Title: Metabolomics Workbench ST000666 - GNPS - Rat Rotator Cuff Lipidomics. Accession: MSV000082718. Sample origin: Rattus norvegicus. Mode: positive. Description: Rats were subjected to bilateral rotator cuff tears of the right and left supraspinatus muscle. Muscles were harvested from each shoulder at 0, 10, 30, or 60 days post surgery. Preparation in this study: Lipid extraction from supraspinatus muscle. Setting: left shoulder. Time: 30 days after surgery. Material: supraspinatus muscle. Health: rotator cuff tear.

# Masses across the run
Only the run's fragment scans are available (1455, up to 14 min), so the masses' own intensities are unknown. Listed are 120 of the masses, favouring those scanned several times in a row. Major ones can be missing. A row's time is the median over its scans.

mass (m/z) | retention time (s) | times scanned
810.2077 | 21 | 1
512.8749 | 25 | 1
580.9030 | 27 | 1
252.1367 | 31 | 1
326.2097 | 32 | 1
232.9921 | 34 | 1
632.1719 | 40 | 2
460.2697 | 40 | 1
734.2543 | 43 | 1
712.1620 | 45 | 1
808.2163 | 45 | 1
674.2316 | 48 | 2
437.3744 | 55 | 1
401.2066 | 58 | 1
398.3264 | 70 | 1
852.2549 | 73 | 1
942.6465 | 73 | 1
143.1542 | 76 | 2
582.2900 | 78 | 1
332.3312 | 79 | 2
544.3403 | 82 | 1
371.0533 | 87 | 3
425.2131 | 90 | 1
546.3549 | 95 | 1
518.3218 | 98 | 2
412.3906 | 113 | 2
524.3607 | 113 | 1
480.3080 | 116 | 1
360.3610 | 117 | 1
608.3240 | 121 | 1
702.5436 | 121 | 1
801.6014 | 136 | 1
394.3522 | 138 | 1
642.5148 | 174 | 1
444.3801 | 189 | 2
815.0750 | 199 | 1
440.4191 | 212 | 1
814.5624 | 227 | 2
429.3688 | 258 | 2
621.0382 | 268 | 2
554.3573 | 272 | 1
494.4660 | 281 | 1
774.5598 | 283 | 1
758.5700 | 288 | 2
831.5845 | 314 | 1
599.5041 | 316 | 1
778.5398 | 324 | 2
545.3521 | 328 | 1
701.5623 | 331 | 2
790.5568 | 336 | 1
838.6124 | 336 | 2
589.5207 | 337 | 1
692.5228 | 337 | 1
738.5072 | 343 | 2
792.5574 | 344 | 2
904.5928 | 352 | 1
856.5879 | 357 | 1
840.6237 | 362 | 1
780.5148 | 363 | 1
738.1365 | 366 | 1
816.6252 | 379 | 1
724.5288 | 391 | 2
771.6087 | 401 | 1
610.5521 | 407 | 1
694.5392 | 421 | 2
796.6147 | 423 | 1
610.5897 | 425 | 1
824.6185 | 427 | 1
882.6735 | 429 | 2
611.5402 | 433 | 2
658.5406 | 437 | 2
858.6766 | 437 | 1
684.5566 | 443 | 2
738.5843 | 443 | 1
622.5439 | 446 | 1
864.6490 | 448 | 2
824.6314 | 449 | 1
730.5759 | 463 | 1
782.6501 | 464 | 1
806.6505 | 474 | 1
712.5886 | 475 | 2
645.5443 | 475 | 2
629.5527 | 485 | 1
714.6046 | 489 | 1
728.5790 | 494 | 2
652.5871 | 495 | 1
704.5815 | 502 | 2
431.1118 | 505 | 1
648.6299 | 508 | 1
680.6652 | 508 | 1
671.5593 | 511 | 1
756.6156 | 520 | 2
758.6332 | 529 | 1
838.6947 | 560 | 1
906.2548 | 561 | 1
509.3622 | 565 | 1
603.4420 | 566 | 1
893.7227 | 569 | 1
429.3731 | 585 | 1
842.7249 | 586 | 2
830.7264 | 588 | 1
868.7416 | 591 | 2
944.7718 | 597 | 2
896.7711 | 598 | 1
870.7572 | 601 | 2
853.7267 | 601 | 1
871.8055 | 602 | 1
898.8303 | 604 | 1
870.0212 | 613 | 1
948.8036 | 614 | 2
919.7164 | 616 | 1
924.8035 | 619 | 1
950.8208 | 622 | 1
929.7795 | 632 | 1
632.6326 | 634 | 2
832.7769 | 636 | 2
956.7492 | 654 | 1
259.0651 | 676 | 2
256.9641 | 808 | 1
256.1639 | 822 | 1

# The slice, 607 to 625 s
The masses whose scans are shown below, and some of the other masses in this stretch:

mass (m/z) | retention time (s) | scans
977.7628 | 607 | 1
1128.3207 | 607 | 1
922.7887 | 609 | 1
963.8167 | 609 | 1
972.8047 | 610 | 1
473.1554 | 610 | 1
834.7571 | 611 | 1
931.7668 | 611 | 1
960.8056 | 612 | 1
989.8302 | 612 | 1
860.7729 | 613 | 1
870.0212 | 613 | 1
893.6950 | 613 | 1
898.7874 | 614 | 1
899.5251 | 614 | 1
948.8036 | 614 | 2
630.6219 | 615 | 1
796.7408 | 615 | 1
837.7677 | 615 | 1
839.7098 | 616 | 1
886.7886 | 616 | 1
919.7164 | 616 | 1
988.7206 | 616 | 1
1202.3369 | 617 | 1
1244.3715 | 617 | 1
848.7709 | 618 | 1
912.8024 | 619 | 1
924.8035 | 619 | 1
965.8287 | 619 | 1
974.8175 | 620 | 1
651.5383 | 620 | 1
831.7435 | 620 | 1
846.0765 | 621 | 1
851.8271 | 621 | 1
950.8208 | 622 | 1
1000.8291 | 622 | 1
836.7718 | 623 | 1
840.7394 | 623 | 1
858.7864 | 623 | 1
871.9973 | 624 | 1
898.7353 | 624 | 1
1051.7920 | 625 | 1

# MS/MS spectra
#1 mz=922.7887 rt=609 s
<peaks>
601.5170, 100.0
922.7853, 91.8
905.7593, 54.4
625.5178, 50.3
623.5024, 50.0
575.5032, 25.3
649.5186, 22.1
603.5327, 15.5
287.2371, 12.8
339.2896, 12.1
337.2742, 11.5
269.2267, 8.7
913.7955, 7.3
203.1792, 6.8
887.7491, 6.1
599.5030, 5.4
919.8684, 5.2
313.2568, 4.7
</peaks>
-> Lipid: TG 56:7 (C59H100O6, [M+NH4]+).
Peak assignments: 922.7853 = C59H104NO6+ precursor; 905.7593 = C59H101O6+ (NH3 lost); 887.7491 = C59H99O5+ (H2O + NH3 lost); 649.5186 = C43H69O4+; 625.5178 = C41H69O4+; 623.5024 = C41H67O4+; 603.5327 = C39H71O4+; 601.5170 = C39H69O4+; 599.5030 = C39H67O4+; 575.5032 = C37H67O4+; 339.2896 = C21H39O3+; 337.2742 = C21H37O3+; 287.2371 = C20H31O+; 269.2267 = C20H29+; 203.1792 = C15H23+

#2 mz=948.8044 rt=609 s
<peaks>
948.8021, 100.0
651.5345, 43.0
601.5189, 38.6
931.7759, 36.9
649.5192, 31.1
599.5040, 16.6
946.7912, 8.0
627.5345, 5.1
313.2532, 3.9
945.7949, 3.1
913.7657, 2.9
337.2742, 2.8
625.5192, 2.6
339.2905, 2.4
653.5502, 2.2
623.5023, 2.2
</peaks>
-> triacylglycerol; TG 58:8; C61H102O6; [M+NH4]+.
Peak assignments: 948.8021 = C61H106NO6+ precursor; 931.7759 = C61H103O6+ (NH3 lost); 913.7657 = C61H101O5+ (H2O + NH3 lost); 653.5502 = C43H73O4+; 651.5345 = C43H71O4+; 649.5192 = C43H69O4+; 627.5345 = C41H71O4+; 625.5192 = C41H69O4+; 623.5023 = C41H67O4+; 601.5189 = C39H69O4+; 599.5040 = C39H67O4+; 339.2905 = C21H39O3+; 337.2742 = C21H37O3+; 313.2532 = C22H33O+

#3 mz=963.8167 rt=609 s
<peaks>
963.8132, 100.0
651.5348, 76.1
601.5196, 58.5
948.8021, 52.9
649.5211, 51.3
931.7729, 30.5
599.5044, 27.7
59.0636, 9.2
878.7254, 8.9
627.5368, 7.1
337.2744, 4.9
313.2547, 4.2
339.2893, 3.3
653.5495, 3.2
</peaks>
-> Ion formula C61H107N2O6+; adduct and structure open. This ion alone may not settle the call.
Peak assignments: 963.8132 = C61H107N2O6+ precursor; 878.7254 = C56H96NO6+ (C5H11N lost); 649.5211 = C43H69O4+; 627.5368 = C41H71O4+; 601.5196 = C39H69O4+; 599.5044 = C39H67O4+; 339.2893 = C21H39O3+; 337.2744 = C21H37O3+; 313.2547 = C22H33O+

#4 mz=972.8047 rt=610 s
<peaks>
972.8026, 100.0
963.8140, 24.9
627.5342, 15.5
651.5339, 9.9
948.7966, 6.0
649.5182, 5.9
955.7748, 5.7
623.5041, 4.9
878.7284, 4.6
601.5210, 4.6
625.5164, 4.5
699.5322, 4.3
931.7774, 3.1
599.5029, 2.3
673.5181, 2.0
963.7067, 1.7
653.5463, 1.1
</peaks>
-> Lipid: TG 60:10 (C63H102O6, [M+NH4]+).
Peak assignments: 972.8026 = C63H106NO6+ precursor; 955.7748 = C63H103O6+ (NH3 lost); 931.7774 = C61H103O6+ (C2H3N lost); 878.7284 = C56H96NO6+ (C7H10 lost); 699.5322 = C47H71O4+; 673.5181 = C45H69O4+; 651.5339 = C43H71O4+; 649.5182 = C43H69O4+; 627.5342 = C41H71O4+; 625.5164 = C41H69O4+; 623.5041 = C41H67O4+; 601.5210 = C39H69O4+; 599.5029 = C39H67O4+

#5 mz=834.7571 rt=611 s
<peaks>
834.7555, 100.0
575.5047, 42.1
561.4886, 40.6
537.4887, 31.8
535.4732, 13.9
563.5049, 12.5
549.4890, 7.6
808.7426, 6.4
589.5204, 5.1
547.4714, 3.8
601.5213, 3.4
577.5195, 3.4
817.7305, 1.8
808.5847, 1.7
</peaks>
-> Lipid: TG 49:2 (C52H96O6, [M+NH4]+).
Peak assignments: 834.7555 = C52H100NO6+ precursor; 817.7305 = C52H97O6+ (NH3 lost); 808.7426 = C50H98NO6+ (C2H2 lost); 589.5204 = C38H69O4+; 577.5195 = C37H69O4+; 575.5047 = C37H67O4+; 563.5049 = C36H67O4+; 561.4886 = C36H65O4+; 549.4890 = C35H65O4+; 547.4714 = C35H63O4+; 537.4887 = C34H65O4+; 535.4732 = C34H63O4+

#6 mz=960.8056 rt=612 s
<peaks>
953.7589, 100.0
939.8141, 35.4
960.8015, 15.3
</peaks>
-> Tentative composition C62H106NO6+. Much of the strong signal is not assigned to this ion.

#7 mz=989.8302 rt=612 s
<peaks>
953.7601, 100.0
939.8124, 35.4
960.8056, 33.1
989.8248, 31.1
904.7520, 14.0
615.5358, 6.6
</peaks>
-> Tentative composition C63H109N2O6+. This ion alone may not settle the call.

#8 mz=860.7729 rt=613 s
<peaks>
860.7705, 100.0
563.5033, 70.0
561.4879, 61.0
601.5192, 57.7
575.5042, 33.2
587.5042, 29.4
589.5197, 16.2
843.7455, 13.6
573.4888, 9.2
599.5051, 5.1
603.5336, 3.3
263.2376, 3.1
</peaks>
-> triacylglycerol; TG 51:3; C54H98O6; [M+NH4]+. Sum composition; the individual chains are not resolved.
Peak assignments: 860.7705 = C54H102NO6+ precursor; 843.7455 = C54H99O6+ (NH3 lost); 603.5336 = C39H71O4+; 601.5192 = C39H69O4+; 589.5197 = C38H69O4+; 587.5042 = C38H67O4+; 575.5042 = C37H67O4+; 573.4888 = C37H65O4+; 563.5033 = C36H67O4+; 561.4879 = C36H65O4+; 263.2376 = C18H31O+

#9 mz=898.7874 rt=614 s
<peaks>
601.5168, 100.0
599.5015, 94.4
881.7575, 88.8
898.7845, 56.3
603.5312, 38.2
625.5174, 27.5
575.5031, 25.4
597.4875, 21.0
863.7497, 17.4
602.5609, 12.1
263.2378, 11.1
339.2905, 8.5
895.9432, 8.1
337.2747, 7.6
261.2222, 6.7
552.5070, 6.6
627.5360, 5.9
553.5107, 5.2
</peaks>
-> triacylglycerol; TG 54:5; C57H100O6; [M+NH4]+.
Peak assignments: 898.7845 = C57H104NO6+ precursor; 881.7575 = C57H101O6+ (NH3 lost); 863.7497 = C57H99O5+ (H2O + NH3 lost); 627.5360 = C41H71O4+; 625.5174 = C41H69O4+; 602.5609 = C40H74O3+•; 601.5168 = C39H69O4+; 599.5015 = C39H67O4+; 597.4875 = C39H65O4+; 575.5031 = C37H67O4+; 339.2905 = C21H39O3+; 337.2747 = C21H37O3+; 263.2378 = C18H31O+; 261.2222 = C18H29O+

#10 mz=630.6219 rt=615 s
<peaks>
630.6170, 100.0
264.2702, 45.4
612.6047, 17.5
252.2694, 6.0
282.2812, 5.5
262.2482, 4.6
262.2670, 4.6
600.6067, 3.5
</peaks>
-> Lipid: Cer 18:1;O2/24:1 (C42H81NO3, [M+H-H2O]+).
Peak assignments: 630.6170 = C42H80NO2+ precursor; 600.6067 = C41H78NO+ (CH2O lost); 264.2702 = C18H34N+; 252.2694 = C17H34N+

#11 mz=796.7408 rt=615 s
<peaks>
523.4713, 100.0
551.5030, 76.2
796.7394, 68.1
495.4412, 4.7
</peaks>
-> triacylglycerol; TG 46:0; C49H94O6; [M+NH4]+. Sum composition; the individual chains are not resolved.
Peak assignments: 796.7394 = C49H98NO6+ precursor; 551.5030 = C35H67O4+; 523.4713 = C33H63O4+; 495.4412 = C31H59O4+

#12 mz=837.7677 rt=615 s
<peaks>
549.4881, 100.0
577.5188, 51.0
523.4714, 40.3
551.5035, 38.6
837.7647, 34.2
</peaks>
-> Ion formula C51H101N2O6+; adduct and structure open. This ion alone may not settle the call.
Peak assignments: 837.7647 = C51H101N2O6+ precursor; 551.5035 = C35H67O4+; 549.4881 = C35H65O4+; 523.4714 = C33H63O4+

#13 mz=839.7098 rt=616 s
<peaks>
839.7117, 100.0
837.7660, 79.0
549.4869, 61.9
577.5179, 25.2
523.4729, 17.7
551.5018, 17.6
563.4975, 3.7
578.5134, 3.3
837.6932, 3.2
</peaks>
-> Appears at about the same time as scan 5, and together they fit one molecule, C52H96O6, as [M+NH4]+ there and [M+Na]+ here. The ion is then C52H96NaO6+.

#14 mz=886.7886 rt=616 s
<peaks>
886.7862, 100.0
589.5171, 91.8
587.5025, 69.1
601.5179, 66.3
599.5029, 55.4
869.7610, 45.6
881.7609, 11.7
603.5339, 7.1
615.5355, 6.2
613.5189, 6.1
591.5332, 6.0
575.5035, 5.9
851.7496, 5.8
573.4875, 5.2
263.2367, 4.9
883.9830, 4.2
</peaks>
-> triacylglycerol; TG 53:4; C56H100O6; [M+NH4]+. Sum composition; the individual chains are not resolved.
Peak assignments: 886.7862 = C56H104NO6+ precursor; 869.7610 = C56H101O6+ (NH3 lost); 851.7496 = C56H99O5+ (H2O + NH3 lost); 615.5355 = C40H71O4+; 613.5189 = C40H69O4+; 603.5339 = C39H71O4+; 601.5179 = C39H69O4+; 599.5029 = C39H67O4+; 591.5332 = C38H71O4+; 589.5171 = C38H69O4+; 587.5025 = C38H67O4+; 575.5035 = C37H67O4+; 573.4875 = C37H65O4+; 263.2367 = C18H31O+

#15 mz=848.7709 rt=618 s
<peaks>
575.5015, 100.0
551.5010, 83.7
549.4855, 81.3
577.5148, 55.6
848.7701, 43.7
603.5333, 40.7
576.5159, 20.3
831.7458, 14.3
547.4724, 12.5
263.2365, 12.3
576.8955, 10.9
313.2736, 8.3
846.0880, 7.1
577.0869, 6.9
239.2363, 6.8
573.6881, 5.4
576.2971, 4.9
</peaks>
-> [M+NH4]+ of TG 50:2, C53H98O6 (rule-based lipid annotation). Only the total of carbons and double bonds is known.
Peak assignments: 848.7701 = C53H102NO6+ precursor; 831.7458 = C53H99O6+ (NH3 lost); 603.5333 = C39H71O4+; 575.5015 = C37H67O4+; 549.4855 = C35H65O4+; 547.4724 = C35H63O4+; 313.2736 = C19H37O3+; 263.2365 = C18H31O+; 239.2363 = C16H31O+

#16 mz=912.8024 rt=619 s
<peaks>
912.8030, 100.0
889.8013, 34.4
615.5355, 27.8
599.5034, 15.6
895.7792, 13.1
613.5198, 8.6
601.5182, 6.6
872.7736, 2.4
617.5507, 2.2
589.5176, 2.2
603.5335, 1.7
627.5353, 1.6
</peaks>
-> Level 3: TG 55:5 | C58H102O6 | [M+NH4]+. Sum composition; the individual chains are not resolved.
Peak assignments: 912.8030 = C58H106NO6+ precursor; 895.7792 = C58H103O6+ (NH3 lost); 872.7736 = C55H102NO6+ (C3H4 lost); 627.5353 = C41H71O4+; 617.5507 = C40H73O4+; 615.5355 = C40H71O4+; 613.5198 = C40H69O4+; 603.5335 = C39H71O4+; 601.5182 = C39H69O4+; 599.5034 = C39H67O4+; 589.5176 = C38H69O4+

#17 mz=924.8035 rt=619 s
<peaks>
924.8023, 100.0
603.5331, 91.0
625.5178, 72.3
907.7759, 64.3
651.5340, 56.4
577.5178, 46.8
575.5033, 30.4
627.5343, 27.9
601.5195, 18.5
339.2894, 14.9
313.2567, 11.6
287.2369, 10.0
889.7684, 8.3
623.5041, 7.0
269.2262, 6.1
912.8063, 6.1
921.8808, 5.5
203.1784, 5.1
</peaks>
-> [M+NH4]+ of TG 56:6, C59H102O6 (rule-based lipid annotation). Only the total of carbons and double bonds is known.
Peak assignments: 924.8023 = C59H106NO6+ precursor; 907.7759 = C59H103O6+ (NH3 lost); 889.7684 = C59H101O5+ (H2O + NH3 lost); 651.5340 = C43H71O4+; 627.5343 = C41H71O4+; 625.5178 = C41H69O4+; 623.5041 = C41H67O4+; 603.5331 = C39H71O4+; 601.5195 = C39H69O4+; 577.5178 = C37H69O4+; 575.5033 = C37H67O4+; 339.2894 = C21H39O3+; 287.2369 = C20H31O+; 269.2262 = C20H29+

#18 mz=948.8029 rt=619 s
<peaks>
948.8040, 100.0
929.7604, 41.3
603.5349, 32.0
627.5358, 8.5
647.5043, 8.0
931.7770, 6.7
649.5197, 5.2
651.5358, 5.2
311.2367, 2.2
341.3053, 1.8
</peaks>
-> triacylglycerol; TG 58:8; C61H102O6; [M+NH4]+. Sum composition; the individual chains are not resolved.
Peak assignments: 948.8040 = C61H106NO6+ precursor; 931.7770 = C61H103O6+ (NH3 lost); 651.5358 = C43H71O4+; 649.5197 = C43H69O4+; 647.5043 = C43H67O4+; 627.5358 = C41H71O4+; 603.5349 = C39H71O4+; 341.3053 = C21H41O3+; 311.2367 = C22H31O+

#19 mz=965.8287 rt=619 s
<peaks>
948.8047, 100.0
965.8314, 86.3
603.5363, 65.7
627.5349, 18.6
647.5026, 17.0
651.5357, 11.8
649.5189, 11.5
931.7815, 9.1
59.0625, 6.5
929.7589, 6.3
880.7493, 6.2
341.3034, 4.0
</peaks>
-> Tentative composition C61H109N2O6+.
Peak assignments: 965.8314 = C61H109N2O6+ precursor; 948.8047 = C61H106NO6+ (NH3 lost); 651.5357 = C43H71O4+; 647.5026 = C38H67N2O6+; 603.5363 = C39H71O4+

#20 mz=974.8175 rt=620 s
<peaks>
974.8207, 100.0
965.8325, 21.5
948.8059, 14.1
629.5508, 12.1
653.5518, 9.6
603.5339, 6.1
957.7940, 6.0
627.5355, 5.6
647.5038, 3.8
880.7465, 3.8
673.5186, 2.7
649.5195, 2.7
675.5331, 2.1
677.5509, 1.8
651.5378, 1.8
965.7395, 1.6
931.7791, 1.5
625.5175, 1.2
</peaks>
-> Ion formula C63H108NO6+; adduct and structure open. Class: Glycerolipids.
Peak assignments: 974.8207 = C63H108NO6+ precursor; 957.7940 = C63H105O6+ (NH3 lost); 948.8059 = C61H106NO6+ (C2H2 lost); 931.7791 = C61H103O6+ (C2H5N lost); 677.5509 = C45H73O4+; 675.5331 = C45H71O4+; 673.5186 = C45H69O4+; 653.5518 = C43H73O4+; 651.5378 = C43H71O4+; 649.5195 = C43H69O4+; 647.5038 = C43H67O4+; 629.5508 = C41H73O4+; 627.5355 = C41H71O4+; 625.5175 = C41H69O4+; 603.5339 = C39H71O4+

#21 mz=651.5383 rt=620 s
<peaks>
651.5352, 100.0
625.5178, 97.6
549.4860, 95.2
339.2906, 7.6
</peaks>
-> Tentative formulas, best first: C43H71O4+ 0.21. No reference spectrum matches.

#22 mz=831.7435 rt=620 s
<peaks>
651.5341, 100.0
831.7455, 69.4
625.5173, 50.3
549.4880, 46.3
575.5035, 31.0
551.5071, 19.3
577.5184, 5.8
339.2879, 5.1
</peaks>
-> Appears at about the same time as scan 15, and together they fit one molecule, C53H98O6, as [M+NH4]+ there and [M+H]+ here. The ion is then C53H99O6+.

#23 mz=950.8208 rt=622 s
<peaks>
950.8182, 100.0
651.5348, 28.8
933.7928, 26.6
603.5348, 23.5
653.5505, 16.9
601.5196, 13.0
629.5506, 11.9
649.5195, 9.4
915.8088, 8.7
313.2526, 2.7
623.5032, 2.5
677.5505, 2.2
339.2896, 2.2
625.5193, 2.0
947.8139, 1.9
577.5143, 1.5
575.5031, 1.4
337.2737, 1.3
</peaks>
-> Ion formula C61H108NO6+; adduct and structure open. Class: Glycerolipids.
Peak assignments: 950.8182 = C61H108NO6+ precursor; 933.7928 = C61H105O6+ (NH3 lost); 915.8088 = C61H105NO4+•; 677.5505 = C45H73O4+; 653.5505 = C43H73O4+; 651.5348 = C43H71O4+; 649.5195 = C43H69O4+; 629.5506 = C41H73O4+; 625.5193 = C41H69O4+; 623.5032 = C41H67O4+; 603.5348 = C39H71O4+; 601.5196 = C39H69O4+; 575.5031 = C37H67O4+; 339.2896 = C21H39O3+; 337.2737 = C21H37O3+; 313.2526 = C22H33O+

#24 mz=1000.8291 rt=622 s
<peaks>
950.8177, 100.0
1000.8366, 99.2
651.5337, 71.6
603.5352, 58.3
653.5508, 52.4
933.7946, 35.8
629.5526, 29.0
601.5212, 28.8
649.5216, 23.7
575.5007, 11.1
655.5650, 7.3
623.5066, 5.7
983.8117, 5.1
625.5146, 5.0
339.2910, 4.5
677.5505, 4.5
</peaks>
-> The ion is best explained as C65H110NO6+.
Peak assignments: 1000.8366 = C65H110NO6+ precursor; 983.8117 = C65H107O6+ (NH3 lost); 950.8177 = C61H108NO6+ (C4H2 lost); 677.5505 = C45H73O4+; 655.5650 = C43H75O4+; 653.5508 = C43H73O4+; 651.5337 = C43H71O4+; 649.5216 = C43H69O4+; 629.5526 = C41H73O4+; 603.5352 = C39H71O4+; 601.5212 = C39H69O4+; 339.2910 = C21H39O3+

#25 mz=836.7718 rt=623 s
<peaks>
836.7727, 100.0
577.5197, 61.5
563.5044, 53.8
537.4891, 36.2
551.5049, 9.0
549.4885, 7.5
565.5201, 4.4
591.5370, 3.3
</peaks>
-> Lipid: TG 49:1 (C52H98O6, [M+NH4]+). Sum composition; the individual chains are not resolved.
Peak assignments: 836.7727 = C52H102NO6+ precursor; 591.5370 = C38H71O4+; 577.5197 = C37H69O4+; 565.5201 = C36H69O4+; 563.5044 = C36H67O4+; 551.5049 = C35H67O4+; 549.4885 = C35H65O4+; 537.4891 = C34H65O4+

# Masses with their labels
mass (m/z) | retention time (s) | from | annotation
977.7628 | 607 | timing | probably [M+Na]+ of the molecule that gives 972.8047 (TG 60:10)
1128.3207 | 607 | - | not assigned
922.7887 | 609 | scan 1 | TG 56:7, C59H100O6 [M+NH4]+
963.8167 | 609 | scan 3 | probably C61H107N2O6+
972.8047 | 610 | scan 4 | TG 60:10, C63H102O6 [M+NH4]+
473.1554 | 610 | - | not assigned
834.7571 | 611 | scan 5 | TG 49:2, C52H96O6 [M+NH4]+
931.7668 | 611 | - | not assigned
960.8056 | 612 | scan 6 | tentatively C62H106NO6+ (the spectrum may be mixed)
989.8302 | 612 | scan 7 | tentatively C63H109N2O6+
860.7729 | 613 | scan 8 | TG 51:3, C54H98O6 [M+NH4]+
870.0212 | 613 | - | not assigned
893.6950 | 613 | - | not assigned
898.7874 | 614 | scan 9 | TG 54:5, C57H100O6 [M+NH4]+
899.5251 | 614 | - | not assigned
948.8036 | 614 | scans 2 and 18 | TG 58:8, C61H102O6 [M+NH4]+
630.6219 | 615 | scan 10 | Cer 18:1;O2/24:1, C42H81NO3 [M+H-H2O]+
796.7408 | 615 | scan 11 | TG 46:0, C49H94O6 [M+NH4]+
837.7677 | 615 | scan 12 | probably C51H101N2O6+
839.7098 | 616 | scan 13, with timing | probably [M+Na]+ of the molecule that gives 834.7571 (TG 49:2)
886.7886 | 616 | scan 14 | TG 53:4, C56H100O6 [M+NH4]+
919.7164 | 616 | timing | probably [M+K]+ of the molecule that gives 898.7874 (TG 54:5)
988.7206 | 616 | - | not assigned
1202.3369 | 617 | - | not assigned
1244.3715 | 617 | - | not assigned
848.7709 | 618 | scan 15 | TG 50:2, C53H98O6 [M+NH4]+
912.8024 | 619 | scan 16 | TG 55:5, C58H102O6 [M+NH4]+
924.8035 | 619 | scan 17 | TG 56:6, C59H102O6 [M+NH4]+
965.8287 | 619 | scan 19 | tentatively C61H109N2O6+
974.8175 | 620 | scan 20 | C63H108NO6+
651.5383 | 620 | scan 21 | not assigned
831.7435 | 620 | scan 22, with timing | probably [M+H]+ of the molecule that gives 848.7709 (TG 50:2)
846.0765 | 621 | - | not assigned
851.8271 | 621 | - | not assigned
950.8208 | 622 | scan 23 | C61H108NO6+
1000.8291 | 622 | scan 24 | C65H110NO6+
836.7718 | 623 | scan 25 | TG 49:1, C52H98O6 [M+NH4]+
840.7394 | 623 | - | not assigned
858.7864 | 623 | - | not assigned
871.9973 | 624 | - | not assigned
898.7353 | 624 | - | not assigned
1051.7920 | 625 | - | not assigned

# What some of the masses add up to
- At 610 s, 2 masses probably come from one molecule, TG 60:10 (C63H102O6): 972.8047 [M+NH4]+ and 977.7628 [M+Na]+.
- At 611 s, 2 masses probably come from one molecule, TG 49:2 (C52H96O6): 834.7571 [M+NH4]+ and 839.7098 [M+Na]+.
- At 614 s, 2 masses probably come from one molecule, TG 54:5 (C57H100O6): 898.7874 [M+NH4]+ and 919.7164 [M+K]+.
- At 618 s, 2 masses probably come from one molecule, TG 50:2 (C53H98O6): 848.7709 [M+NH4]+ and 831.7435 [M+H]+.